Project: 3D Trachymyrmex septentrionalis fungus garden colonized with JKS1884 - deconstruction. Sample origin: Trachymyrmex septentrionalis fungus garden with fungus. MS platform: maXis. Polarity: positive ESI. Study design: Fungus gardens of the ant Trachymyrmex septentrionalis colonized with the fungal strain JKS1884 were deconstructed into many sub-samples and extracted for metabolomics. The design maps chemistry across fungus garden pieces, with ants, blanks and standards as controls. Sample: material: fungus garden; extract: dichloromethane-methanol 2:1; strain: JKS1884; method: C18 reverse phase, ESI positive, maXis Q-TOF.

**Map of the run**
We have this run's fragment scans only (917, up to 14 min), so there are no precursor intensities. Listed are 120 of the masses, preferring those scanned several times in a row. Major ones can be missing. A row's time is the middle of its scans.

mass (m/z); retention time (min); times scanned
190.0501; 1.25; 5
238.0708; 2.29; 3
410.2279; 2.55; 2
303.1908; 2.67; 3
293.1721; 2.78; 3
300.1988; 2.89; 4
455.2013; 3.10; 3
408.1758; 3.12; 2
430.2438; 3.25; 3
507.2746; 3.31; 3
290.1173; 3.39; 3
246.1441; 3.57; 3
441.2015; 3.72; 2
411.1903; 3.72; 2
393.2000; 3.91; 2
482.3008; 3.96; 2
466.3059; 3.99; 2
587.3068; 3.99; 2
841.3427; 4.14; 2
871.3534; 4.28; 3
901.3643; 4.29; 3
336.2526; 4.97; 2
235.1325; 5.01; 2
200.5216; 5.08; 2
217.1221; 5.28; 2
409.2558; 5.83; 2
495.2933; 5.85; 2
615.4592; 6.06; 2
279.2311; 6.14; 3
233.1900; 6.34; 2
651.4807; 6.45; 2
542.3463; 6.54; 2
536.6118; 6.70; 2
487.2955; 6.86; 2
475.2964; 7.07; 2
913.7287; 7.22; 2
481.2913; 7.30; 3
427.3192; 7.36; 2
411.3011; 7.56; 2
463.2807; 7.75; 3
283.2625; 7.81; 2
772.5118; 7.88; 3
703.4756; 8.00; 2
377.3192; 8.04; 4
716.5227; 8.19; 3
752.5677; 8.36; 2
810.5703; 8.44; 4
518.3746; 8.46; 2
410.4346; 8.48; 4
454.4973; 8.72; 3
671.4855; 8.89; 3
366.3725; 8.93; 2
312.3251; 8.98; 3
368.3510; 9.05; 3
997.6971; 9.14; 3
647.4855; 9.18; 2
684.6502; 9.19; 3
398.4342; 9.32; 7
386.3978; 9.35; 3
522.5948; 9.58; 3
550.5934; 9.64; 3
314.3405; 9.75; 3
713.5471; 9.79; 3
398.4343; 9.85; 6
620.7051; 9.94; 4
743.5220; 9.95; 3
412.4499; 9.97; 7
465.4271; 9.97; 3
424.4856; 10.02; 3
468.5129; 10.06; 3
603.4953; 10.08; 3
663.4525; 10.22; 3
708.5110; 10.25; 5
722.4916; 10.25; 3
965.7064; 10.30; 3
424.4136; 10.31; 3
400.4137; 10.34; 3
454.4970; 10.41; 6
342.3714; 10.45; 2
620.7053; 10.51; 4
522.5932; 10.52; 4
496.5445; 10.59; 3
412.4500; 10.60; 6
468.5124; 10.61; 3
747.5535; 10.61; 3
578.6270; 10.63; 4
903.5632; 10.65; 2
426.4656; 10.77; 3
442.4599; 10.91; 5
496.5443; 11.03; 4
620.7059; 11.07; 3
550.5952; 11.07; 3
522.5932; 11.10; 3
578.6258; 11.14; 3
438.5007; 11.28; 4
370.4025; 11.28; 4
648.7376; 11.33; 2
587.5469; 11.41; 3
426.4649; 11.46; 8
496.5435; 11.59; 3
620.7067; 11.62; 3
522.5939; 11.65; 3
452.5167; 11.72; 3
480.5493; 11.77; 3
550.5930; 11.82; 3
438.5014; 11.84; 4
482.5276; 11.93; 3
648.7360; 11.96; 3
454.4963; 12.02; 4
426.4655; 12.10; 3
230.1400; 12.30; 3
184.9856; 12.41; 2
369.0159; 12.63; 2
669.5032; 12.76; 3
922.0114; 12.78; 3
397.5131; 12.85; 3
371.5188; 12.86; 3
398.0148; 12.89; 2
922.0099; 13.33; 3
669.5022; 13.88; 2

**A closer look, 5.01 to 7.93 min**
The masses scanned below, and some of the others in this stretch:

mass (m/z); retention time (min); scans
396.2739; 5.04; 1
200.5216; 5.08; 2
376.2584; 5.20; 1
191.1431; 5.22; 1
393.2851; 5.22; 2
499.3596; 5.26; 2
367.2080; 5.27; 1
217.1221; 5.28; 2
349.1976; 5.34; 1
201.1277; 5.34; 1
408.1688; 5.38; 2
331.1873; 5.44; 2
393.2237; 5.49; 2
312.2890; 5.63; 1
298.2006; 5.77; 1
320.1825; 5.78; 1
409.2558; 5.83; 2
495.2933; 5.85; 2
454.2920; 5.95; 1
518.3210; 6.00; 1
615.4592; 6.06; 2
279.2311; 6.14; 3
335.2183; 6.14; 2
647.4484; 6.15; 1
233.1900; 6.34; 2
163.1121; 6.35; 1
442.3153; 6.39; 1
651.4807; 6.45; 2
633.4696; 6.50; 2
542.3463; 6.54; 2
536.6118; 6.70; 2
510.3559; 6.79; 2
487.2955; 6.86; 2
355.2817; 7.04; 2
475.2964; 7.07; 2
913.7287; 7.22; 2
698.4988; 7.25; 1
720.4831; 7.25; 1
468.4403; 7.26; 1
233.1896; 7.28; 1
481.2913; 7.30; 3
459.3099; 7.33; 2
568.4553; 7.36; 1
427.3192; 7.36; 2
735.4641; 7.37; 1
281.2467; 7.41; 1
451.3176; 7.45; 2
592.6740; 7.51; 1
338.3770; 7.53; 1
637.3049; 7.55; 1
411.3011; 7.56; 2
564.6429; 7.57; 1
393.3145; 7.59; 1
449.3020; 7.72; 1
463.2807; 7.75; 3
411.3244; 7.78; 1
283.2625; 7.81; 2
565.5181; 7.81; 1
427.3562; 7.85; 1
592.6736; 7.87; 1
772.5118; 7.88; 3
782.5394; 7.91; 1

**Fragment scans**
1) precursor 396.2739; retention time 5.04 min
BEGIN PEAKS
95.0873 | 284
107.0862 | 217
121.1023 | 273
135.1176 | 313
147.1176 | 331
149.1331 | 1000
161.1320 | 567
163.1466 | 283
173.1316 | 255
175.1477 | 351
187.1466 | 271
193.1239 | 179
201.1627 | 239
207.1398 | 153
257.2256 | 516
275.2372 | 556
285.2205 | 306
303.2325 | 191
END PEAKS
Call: Fragments: 161.1320 C12H17+, 149.1331 C11H17+. Composition C22H38NO5+; not identified further. Confidence 0.99.

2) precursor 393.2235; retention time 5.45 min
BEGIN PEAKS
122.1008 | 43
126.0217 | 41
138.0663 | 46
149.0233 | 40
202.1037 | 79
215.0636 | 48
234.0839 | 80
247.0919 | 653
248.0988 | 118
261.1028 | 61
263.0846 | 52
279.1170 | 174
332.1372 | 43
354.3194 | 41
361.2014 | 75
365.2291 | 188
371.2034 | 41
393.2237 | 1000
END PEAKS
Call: Mass differences fit CO to 365.2291. Peaks explained: 365.2291 C19H34NaO5+, 361.2014 C19H30NaO5+. Ion formula probably C20H34NaO6+.

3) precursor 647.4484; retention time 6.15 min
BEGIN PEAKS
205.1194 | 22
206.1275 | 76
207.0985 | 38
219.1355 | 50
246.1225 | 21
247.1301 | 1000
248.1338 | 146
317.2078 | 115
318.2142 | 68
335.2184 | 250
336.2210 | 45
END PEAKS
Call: Fragment formulas: 335.2184 C18H32NaO4+, 317.2078 C18H30NaO3+, 247.1301 C13H20NaO3+, 219.1355 C12H20NaO2+. Composition C36H64NaO8+; not identified further. Confidence 0.93.

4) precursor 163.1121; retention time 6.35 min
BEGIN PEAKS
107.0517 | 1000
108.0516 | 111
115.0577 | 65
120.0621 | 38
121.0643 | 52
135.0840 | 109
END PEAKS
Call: Composition C11H15O+; not identified further. Possibly formed in the source. Some main peaks are unassigned, so the spectrum may be mixed.

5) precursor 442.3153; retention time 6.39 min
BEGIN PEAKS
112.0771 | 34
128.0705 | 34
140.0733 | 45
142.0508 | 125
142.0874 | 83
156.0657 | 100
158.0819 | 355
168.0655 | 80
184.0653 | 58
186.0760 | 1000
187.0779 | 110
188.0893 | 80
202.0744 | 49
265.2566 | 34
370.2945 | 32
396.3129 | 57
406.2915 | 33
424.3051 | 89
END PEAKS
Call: Fragments: 186.0760 C8H12NO4+, 158.0819 C7H12NO3+, 142.0508 C6H8NO3+. Ion formula probably C24H44NO6+. Confidence 0.78.

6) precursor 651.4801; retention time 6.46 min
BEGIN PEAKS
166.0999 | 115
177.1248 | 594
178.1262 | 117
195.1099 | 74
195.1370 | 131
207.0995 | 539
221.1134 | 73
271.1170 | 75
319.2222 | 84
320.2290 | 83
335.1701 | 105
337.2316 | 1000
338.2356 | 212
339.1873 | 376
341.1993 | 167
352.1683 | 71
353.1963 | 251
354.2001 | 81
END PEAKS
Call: No formula scored well. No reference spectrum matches.

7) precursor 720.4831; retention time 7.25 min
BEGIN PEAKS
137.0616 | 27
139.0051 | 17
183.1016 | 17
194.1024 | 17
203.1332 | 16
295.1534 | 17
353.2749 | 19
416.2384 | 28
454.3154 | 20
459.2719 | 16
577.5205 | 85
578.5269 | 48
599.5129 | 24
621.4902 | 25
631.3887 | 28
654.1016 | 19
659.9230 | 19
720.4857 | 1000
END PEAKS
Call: No formula scored well. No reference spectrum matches.

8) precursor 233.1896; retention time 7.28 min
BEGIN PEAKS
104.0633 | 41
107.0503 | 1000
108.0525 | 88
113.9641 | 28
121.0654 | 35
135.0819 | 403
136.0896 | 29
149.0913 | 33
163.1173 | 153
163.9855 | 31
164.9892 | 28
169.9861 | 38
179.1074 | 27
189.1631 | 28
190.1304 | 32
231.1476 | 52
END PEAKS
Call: Ion formula probably C16H25O+. This spectrum alone may not be enough to confirm it. Confidence 0.84.

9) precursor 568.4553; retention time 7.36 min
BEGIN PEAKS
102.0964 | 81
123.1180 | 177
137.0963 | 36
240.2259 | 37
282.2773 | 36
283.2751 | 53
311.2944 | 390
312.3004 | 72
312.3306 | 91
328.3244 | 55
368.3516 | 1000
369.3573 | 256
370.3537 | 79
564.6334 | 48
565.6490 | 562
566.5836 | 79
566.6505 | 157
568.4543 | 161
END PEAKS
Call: Ion C33H62NO6+, likely [M+H]+ of C33H61NO6; structure open. Confidence 0.91. Class: Fatty Acyls. A better scan would help confirm this.
Possible structures for C33H61NO6 [M+H]+ (probability): 0.20 CCCCCCCCCCCCCCCCCC(=O)OCCN1C(C)(C)CC(OC(=O)CCC(=O)O)CC1(C)C (in silico); 0.80 something else

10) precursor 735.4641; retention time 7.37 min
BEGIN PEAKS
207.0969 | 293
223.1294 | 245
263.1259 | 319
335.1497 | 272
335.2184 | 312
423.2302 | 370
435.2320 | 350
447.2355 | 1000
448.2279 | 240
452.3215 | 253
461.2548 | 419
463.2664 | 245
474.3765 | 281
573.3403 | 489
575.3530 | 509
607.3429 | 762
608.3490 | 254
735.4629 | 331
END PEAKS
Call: Assigned product ions: 607.3429 C34H40FN10+, 573.3403 C38H42FN4+, 461.2548 C23H29N10O+, 447.2355 C22H27N10O+. Formula only (level 4): C42H55FN10O, [M+H]+.

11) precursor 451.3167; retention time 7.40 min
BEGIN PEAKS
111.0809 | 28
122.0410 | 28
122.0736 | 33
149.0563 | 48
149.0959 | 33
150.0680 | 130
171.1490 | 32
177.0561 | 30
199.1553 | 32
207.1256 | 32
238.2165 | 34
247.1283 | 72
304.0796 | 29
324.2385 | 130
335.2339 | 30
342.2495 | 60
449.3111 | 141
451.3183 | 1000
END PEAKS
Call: Ion formula probably C28H44NaO3+. A better scan would help confirm this.

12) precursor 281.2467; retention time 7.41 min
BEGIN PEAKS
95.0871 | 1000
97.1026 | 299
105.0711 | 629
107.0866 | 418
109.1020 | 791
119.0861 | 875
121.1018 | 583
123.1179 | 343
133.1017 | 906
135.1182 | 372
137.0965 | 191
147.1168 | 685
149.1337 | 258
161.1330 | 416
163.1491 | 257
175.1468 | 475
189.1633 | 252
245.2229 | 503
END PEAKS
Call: Peaks explained: 147.1168 C11H15+, 133.1017 C10H13+, 119.0861 C9H11+, 109.1020 C8H13+. Composition C18H33O2+; not identified further. Confidence 1.00.

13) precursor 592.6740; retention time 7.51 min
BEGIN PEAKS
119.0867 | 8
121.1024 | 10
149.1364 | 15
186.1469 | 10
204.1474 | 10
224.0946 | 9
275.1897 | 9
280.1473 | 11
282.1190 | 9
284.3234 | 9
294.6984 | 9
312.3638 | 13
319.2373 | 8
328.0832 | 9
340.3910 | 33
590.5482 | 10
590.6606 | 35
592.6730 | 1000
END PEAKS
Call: Ion formula probably C41H86N+.

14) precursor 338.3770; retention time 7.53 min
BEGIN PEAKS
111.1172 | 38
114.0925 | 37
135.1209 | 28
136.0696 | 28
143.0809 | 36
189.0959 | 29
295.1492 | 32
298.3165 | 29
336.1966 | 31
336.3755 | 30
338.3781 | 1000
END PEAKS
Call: Ion formula probably C23H48N+. A better scan would help confirm this.

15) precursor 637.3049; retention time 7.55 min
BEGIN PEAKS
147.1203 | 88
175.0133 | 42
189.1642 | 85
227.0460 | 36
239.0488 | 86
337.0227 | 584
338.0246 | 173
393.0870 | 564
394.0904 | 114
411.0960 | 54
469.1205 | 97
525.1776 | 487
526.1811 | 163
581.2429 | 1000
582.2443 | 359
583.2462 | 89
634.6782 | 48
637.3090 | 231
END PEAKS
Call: Mass differences fit C4H8 to 581.2429. Fragment formulas: 581.2429 C29H43O8P2+, 469.1205 C21H27O8P2+, 393.0870 C15H23O8P2+, 189.1642 C14H21+. Ion formula probably C33H51O8P2+.

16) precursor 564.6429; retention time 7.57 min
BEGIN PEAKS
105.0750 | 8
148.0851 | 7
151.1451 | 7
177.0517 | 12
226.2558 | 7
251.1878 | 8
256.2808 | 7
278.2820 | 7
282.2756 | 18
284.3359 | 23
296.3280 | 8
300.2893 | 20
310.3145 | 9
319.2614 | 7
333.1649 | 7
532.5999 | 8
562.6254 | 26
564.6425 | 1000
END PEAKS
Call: Ion formula probably C39H82N+.

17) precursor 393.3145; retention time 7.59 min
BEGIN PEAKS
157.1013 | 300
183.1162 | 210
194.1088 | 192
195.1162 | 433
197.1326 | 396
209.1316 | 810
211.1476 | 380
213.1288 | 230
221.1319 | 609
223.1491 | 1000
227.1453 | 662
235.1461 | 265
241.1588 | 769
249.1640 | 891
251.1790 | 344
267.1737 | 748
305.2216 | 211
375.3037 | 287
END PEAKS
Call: Assigned ions: 267.1737 C19H23O+, 249.1640 C19H21+, 241.1588 C17H21O+, 223.1491 C17H19+, 221.1319 C17H17+, 195.1162 C15H15+. Ion formula probably C28H41O+. Confidence 0.80.

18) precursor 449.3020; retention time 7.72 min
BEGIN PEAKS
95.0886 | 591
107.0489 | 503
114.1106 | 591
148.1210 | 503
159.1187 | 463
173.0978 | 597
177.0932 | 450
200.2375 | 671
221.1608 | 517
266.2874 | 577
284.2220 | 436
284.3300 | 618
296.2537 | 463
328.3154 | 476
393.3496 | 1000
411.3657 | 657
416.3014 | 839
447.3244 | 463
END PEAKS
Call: Ion formula probably C28H42NaO3+. This ion alone may not settle the call. Some main peaks are unassigned, so the spectrum may be mixed.

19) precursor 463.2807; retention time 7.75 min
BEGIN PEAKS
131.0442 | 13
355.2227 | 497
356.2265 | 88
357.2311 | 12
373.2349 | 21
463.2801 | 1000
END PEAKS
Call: Ion formula probably C28H40NaO4+. A better scan would help confirm this.

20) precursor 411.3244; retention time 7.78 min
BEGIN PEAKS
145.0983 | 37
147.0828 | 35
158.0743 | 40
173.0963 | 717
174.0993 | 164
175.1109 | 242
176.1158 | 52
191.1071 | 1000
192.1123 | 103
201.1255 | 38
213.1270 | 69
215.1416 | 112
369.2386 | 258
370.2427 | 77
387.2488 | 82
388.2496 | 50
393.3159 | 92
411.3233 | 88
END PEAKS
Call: Composition C28H43O2+; not identified further. A better scan would help confirm this. Confidence 0.97.

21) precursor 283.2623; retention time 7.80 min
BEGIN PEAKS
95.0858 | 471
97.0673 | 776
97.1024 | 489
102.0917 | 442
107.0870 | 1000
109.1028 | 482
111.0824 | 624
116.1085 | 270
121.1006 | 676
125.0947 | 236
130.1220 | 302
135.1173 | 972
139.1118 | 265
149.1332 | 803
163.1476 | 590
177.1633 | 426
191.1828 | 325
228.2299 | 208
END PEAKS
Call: Composition C18H35O2+; not identified further. Some main peaks are unassigned, so the spectrum may be mixed.

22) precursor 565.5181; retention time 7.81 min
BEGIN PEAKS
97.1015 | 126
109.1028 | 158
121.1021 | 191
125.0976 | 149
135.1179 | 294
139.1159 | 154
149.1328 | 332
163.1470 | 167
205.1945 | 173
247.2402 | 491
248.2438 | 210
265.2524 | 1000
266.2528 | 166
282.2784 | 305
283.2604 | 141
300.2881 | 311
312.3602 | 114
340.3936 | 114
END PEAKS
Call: Composition C36H69O4+; not identified further. A better scan would help confirm this.

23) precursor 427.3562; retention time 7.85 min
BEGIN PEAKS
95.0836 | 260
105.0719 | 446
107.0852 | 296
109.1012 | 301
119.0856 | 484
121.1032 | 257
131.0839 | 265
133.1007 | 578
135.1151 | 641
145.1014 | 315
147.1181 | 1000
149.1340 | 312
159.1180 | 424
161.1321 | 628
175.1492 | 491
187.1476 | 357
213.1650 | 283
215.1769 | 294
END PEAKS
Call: Fragment formulas: 161.1321 C12H17+, 147.1181 C11H15+. Composition C29H47O2+; not identified further. Confidence 0.97.
Possible structures for C29H46O2 [M+H]+ (probability): 0.06 CC(=O)OC1CCC2(C)C(=CCC3C2CCC2(C)C(C(C)=CCCC(C)C)CCC32)C1; 0.04 CC(=O)OC1CCC2(C)C(=CCC3C2CCC2(C)C(C(C)C=CCC(C)C)CCC32)C1; 0.04 C=C(C)CCCC(C)C1CCC2C3CC=C4CC(OC(C)=O)CCC4(C)C3CCC12C; 0.86 something else

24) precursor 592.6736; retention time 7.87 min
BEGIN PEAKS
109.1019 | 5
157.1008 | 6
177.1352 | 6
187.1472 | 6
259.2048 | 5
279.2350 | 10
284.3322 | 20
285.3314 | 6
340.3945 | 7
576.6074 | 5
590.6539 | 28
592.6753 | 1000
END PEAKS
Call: Composition C41H86N+; not identified further. A better scan would help confirm this.

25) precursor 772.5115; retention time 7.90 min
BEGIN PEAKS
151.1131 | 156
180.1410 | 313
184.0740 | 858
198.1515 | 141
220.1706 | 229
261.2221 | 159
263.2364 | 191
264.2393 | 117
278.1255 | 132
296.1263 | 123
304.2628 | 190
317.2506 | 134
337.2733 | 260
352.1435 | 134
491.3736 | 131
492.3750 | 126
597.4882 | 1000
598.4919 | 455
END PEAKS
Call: Peaks explained: 337.2733 C21H37O3+, 263.2364 C18H31O+, 220.1706 C14H22NO+, 184.0740 C5H15NO4P+. Ion C41H75NO10P+, likely [M+H]+ of C41H74NO10P; structure open. Confidence 0.75.

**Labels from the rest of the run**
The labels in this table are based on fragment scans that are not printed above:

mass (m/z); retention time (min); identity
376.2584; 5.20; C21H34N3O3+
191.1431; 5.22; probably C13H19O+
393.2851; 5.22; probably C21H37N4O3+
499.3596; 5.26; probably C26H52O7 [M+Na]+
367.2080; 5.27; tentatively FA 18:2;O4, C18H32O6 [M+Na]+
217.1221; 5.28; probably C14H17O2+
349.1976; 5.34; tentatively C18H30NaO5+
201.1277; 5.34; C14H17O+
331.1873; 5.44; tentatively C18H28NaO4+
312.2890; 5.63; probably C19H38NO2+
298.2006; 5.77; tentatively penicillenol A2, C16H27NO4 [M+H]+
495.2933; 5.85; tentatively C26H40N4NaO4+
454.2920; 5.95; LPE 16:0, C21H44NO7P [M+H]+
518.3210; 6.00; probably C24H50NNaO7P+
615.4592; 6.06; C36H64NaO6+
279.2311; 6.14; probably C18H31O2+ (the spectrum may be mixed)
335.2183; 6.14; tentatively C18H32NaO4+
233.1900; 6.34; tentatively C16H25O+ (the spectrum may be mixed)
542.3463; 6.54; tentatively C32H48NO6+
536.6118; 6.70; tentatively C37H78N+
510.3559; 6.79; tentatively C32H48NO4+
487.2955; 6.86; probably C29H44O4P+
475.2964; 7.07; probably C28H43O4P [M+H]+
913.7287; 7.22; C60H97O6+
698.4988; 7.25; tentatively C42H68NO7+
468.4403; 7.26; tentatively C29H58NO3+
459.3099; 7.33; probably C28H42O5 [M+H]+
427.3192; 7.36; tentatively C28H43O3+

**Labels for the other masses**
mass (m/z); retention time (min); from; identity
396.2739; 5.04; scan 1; C22H38NO5+
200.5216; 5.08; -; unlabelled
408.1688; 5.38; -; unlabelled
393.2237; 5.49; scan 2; tentatively C20H34NaO6+
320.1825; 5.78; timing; probably [M+Na]+ of the molecule that gives 298.2006 (tentatively penicillenol A2)
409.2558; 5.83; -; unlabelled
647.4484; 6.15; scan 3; C36H64NaO8+
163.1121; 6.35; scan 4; probably C11H15O+ (the spectrum may be mixed)
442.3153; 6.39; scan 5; tentatively C24H44NO6+
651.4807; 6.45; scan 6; unlabelled
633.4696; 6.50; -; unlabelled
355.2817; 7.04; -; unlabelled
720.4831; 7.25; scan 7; unlabelled
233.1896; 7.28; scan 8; tentatively C16H25O+
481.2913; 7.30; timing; probably [M+Na]+ of the molecule that gives 459.3099 (C28H42O5)
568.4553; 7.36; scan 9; probably C33H61NO6 [M+H]+
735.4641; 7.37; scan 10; probably C42H55FN10O [M+H]+
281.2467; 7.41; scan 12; C18H33O2+
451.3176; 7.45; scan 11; tentatively C28H44NaO3+
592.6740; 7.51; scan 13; tentatively C41H86N+
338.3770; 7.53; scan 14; tentatively C23H48N+
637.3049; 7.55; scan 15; tentatively C33H51O8P2+
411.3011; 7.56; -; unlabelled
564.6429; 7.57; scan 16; tentatively C39H82N+
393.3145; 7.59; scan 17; tentatively C28H41O+
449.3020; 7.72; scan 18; tentatively C28H42NaO3+ (the spectrum may be mixed)
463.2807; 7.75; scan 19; tentatively C28H40NaO4+
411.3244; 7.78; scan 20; probably C28H43O2+
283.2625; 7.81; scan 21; probably C18H35O2+ (the spectrum may be mixed)
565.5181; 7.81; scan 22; probably C36H69O4+
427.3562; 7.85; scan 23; C29H47O2+
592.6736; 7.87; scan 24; probably C41H86N+
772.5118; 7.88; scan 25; probably C41H74NO10P [M+H]+
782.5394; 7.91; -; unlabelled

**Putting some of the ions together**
- At 5.77 min, 2 masses probably come from one molecule, tentatively penicillenol A2 (C16H27NO4): 298.2006 [M+H]+ and 320.1825 [M+Na]+.
- At 7.33 min, 2 masses probably come from one molecule, C28H42O5: 459.3099 [M+H]+ and 481.2913 [M+Na]+.